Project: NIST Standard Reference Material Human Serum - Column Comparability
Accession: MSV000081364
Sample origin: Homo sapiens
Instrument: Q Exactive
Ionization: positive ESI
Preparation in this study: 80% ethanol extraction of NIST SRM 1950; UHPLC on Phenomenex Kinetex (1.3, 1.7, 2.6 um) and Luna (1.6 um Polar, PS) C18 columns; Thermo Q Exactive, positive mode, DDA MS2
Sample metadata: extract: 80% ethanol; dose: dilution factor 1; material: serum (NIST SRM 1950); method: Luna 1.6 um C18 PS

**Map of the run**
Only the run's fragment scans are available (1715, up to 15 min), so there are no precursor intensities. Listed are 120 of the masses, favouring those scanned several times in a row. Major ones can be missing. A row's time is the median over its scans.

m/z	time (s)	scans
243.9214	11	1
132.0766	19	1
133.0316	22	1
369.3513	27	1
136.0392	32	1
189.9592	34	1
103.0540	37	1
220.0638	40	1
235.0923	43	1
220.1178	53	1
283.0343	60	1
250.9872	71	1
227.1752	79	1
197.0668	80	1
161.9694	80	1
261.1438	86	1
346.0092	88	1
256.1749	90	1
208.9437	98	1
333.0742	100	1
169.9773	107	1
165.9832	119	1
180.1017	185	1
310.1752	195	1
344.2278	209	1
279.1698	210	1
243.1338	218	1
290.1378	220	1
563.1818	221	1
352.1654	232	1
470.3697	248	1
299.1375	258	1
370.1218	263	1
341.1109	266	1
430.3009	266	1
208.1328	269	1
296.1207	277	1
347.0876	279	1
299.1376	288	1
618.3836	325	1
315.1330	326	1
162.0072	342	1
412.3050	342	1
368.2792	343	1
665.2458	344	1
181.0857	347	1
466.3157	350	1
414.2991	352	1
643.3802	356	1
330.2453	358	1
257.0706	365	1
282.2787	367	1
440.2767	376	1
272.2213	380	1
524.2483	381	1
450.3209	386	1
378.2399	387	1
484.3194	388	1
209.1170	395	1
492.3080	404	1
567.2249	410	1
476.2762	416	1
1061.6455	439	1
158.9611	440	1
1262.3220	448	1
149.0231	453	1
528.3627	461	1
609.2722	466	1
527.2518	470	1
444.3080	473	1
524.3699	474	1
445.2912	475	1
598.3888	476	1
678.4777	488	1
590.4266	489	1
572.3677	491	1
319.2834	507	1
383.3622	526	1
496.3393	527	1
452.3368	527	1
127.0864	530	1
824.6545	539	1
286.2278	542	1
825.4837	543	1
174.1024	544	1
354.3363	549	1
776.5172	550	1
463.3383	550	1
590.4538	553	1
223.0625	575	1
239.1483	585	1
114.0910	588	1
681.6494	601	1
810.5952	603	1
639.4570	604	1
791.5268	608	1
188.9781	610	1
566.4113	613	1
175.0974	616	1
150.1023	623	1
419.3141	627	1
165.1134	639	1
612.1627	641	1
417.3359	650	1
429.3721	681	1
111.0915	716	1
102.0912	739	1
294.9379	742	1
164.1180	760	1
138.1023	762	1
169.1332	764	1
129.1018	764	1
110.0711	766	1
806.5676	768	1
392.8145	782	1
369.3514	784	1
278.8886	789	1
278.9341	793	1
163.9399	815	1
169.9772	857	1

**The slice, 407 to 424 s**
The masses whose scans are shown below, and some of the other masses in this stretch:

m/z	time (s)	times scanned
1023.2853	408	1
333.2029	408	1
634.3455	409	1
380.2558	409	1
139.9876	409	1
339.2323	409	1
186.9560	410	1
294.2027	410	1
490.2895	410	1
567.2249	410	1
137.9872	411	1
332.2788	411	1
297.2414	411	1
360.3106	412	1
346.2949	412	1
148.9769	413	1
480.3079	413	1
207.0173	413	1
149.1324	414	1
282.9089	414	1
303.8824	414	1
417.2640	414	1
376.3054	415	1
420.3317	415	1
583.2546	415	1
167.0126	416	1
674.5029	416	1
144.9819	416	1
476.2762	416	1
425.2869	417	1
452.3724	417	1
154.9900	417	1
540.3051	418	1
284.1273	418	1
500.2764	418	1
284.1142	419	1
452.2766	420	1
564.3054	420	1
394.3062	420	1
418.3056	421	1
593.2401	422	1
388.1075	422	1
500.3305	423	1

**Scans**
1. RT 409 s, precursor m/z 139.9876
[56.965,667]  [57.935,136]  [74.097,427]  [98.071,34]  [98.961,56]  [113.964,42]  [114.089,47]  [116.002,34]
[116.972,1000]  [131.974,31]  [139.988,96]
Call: Reads as inorganic or metal-containing ion. (p = 0.80)

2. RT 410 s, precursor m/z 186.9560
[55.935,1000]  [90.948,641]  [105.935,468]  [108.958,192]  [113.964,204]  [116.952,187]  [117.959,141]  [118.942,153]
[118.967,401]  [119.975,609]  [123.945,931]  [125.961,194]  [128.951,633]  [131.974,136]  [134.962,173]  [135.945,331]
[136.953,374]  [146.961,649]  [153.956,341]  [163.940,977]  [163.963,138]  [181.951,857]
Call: Reads as inorganic or metal-containing ion. (p = 0.80)

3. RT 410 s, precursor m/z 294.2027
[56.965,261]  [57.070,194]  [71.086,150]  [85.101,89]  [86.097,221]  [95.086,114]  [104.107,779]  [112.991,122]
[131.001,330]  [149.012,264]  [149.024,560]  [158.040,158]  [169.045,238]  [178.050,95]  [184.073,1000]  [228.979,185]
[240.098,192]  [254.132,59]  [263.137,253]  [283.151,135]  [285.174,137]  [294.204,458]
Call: By mass alone: 104.107 C5H14NO+, 95.086 C7H11+, 86.097 C5H12N+, 71.086 C5H11+, 57.070 C4H9+.

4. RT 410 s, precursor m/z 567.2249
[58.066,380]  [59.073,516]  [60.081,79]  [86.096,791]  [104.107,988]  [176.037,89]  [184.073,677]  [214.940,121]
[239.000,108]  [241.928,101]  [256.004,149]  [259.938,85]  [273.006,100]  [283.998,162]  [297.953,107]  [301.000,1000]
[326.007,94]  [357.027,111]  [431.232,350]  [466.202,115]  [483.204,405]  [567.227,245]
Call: By mass alone: 104.107 C5H14NO+, 86.096 C5H12N+, 60.081 C3H10N+, 58.066 C3H8N+.

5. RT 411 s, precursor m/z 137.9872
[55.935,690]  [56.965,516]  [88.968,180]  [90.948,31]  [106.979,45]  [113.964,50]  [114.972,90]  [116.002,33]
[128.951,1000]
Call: Reads as inorganic or metal-containing ion. (p = 0.80)

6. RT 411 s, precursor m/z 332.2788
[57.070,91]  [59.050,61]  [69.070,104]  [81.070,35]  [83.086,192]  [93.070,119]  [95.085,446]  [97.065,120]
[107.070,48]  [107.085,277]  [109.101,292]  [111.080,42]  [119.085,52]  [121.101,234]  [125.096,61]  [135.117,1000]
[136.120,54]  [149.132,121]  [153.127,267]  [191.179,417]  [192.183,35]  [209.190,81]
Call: C18H38NO4+; most likely C18H34O4 as [M+NH4]+. No structure assigned. (p = 0.89).
Chance of each structure for C18H34O4 [M+NH4]+:
- CC(C)CC(C)(C#CC(C)(CC(C)C)OCCO)OCCO, p=0.29
- other, p=0.71

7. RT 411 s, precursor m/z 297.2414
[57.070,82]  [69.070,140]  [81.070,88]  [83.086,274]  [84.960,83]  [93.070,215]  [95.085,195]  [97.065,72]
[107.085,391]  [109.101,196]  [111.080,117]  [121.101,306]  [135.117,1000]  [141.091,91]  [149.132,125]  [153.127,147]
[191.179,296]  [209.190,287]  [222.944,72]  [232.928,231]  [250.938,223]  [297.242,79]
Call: Appears at about the same time as scan 6, and together they fit one molecule, C18H34O4, as [M+NH4]+ there and [M+H-H2O]+ here. So this ion is probably C18H33O3+.

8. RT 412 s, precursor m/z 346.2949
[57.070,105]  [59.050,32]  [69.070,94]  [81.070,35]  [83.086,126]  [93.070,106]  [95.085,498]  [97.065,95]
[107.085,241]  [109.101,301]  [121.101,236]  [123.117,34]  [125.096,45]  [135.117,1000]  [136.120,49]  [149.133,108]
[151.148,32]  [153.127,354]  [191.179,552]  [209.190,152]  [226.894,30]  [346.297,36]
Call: C19H40NO4+; most likely C19H36O4 as [M+NH4]+. No structure assigned. (p = 0.73)

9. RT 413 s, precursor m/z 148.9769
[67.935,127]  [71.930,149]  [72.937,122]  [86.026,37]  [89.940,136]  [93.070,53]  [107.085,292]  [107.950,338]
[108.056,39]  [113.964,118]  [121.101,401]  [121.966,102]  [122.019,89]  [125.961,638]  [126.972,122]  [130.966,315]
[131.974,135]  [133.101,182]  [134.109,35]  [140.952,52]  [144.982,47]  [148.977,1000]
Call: Reads as inorganic or metal-containing ion. (p = 0.80)

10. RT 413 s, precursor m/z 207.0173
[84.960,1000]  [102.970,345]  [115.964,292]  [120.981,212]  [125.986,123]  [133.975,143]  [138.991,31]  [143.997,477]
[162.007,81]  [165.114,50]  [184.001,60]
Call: Reads as inorganic or metal-containing ion. (p = 0.80)

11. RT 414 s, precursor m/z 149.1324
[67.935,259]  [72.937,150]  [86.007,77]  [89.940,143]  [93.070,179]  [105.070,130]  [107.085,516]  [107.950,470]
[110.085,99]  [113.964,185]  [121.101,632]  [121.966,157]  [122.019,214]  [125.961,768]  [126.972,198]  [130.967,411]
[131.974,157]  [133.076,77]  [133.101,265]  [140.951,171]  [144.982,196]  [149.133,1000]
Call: Mass differences fit C2H4 to 121.101, C3H6 to 107.085, C4H8 to 93.070. Best ion formula, uncertain: C11H17+.

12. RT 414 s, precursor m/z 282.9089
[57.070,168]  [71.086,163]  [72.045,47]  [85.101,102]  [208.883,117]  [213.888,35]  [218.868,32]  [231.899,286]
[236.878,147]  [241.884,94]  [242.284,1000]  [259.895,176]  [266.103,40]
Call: By mass alone: 71.086 C5H11+, 57.070 C4H9+.

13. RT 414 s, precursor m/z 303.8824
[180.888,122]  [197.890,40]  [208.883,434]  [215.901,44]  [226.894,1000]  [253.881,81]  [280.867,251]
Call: Reads as inorganic or metal-containing ion. (p = 0.80)

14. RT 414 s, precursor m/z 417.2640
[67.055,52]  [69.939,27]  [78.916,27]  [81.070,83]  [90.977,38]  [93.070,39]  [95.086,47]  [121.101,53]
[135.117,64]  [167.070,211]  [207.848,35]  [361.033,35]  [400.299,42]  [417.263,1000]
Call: By mass alone: 135.117 C10H15+, 121.101 C9H13+, 95.086 C7H11+, 81.070 C6H9+, 67.055 C5H7+. Tentative formulas, best first: C25H37O5+ 0.37.

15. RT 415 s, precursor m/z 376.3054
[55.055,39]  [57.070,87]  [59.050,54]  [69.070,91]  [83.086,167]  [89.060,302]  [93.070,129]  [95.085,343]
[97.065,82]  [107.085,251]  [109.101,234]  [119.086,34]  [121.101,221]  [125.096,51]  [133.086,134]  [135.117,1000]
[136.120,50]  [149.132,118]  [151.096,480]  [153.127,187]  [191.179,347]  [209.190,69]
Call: C20H42NO5+; most likely C20H38O5 as [M+NH4]+. No structure assigned. (p = 0.89)

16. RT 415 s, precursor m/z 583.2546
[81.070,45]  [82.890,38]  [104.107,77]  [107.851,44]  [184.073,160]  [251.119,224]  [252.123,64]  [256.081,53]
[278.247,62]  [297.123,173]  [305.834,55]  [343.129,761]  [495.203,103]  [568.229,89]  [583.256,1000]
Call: Best ion formula, uncertain: C33H35N4O6+. (p = 0.62).
Chance of each structure for C33H34N4O6 [M+H]+:
- C=CC1=C(C)C(=O)NC1=Cc1[nH]c(C=c2[nH]c(=CC3=NC(=O)C(C)=C3CCC(=O)O)c(CCC(=O)O)c2C)c(C=C)c1C, p=0.16
- C=CC1=C(C)C(=O)NC1=CC1=NC2=Cc3c(C)c(CCC(=O)O)c(C=C4NC(=O)C(C)=C4CCC(=O)O)n3CCC2=C1C, p=0.09
- C=CC1=C(C)C(=Cc2[nH]c(C=c3[nH]c(=CC4=NC(=O)C(C)=C4CCC(=O)O)c(CCC(=O)O)c3C)c(C)c2C=C)NC1=O (in silico), p=0.03
- other, p=0.72

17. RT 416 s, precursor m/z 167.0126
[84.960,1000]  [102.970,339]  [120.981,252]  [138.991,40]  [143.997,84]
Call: Reads as inorganic or metal-containing ion. (p = 0.80)

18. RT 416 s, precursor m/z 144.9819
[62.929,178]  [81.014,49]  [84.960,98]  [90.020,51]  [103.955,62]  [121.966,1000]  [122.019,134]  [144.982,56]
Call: Reads as inorganic or metal-containing ion. (p = 0.80)

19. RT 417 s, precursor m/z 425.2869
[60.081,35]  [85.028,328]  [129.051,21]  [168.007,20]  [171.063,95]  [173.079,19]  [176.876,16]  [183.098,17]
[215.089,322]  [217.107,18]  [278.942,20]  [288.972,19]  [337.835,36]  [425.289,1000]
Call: C22H42NaO6+; most likely C22H42O6 as [M+Na]+. No structure assigned. This scan alone may not settle the call. (p = 0.70)

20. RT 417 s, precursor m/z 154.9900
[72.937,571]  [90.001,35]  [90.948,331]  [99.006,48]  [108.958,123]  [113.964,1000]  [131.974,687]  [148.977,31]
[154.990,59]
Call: Reads as inorganic or metal-containing ion. (p = 0.80)

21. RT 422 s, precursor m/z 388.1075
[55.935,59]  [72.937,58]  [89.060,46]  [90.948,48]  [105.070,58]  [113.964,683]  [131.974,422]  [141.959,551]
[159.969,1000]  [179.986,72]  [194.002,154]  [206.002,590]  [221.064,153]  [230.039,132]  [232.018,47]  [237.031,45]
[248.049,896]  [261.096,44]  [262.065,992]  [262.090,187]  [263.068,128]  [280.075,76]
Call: By mass alone: 105.070 C8H9+.

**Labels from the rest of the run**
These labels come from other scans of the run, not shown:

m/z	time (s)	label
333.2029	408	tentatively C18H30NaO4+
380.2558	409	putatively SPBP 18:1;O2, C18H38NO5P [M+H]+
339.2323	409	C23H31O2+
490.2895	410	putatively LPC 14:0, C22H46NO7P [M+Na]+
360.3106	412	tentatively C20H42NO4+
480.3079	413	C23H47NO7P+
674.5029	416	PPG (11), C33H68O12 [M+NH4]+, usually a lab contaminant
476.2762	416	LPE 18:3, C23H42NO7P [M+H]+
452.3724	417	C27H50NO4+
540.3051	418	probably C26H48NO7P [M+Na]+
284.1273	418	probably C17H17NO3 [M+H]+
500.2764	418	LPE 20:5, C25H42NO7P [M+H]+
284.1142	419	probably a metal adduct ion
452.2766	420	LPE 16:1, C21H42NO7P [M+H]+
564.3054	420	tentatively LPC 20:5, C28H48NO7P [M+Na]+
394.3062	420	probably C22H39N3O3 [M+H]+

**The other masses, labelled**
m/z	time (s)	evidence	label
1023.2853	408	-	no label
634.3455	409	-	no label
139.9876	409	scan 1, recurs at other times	probably an inorganic or metal-containing ion (perhaps background, or a peak's tail)
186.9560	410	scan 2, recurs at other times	probably an inorganic or metal-containing ion (perhaps background, or a peak's tail)
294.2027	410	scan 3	no label
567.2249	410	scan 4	no label
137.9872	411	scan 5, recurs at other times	probably an inorganic or metal-containing ion (perhaps background, or a peak's tail)
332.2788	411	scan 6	probably C18H34O4 [M+NH4]+
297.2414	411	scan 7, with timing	probably [M+H-H2O]+ of the molecule that gives 332.2788 (C18H34O4)
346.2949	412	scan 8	probably C19H36O4 [M+NH4]+
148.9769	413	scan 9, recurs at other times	probably an inorganic or metal-containing ion (perhaps background, or a peak's tail)
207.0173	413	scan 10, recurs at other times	probably an inorganic or metal-containing ion (perhaps background, or a peak's tail)
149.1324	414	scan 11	tentatively C11H17+
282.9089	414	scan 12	no label
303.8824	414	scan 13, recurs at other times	probably an inorganic or metal-containing ion (perhaps background, or a peak's tail)
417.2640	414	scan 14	no label
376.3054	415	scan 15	probably C20H38O5 [M+NH4]+
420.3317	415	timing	probably [M+NH4]+ of the molecule that gives 425.2869 (C22H42O6)
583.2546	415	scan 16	tentatively C33H35N4O6+
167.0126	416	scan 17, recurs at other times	probably an inorganic or metal-containing ion (perhaps background, or a peak's tail)
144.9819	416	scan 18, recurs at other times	probably an inorganic or metal-containing ion (perhaps background, or a peak's tail)
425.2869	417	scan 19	probably C22H42O6 [M+Na]+
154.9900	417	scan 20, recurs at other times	probably an inorganic or metal-containing ion (perhaps background, or a peak's tail)
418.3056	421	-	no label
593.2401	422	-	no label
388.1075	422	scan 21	no label
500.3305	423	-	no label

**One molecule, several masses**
- At 411 s, 2 masses probably come from one molecule, C18H34O4: 332.2788 [M+NH4]+ and 297.2414 [M+H-H2O]+.
- At 417 s, 2 masses probably come from one molecule, C22H42O6: 425.2869 [M+Na]+ and 420.3317 [M+NH4]+.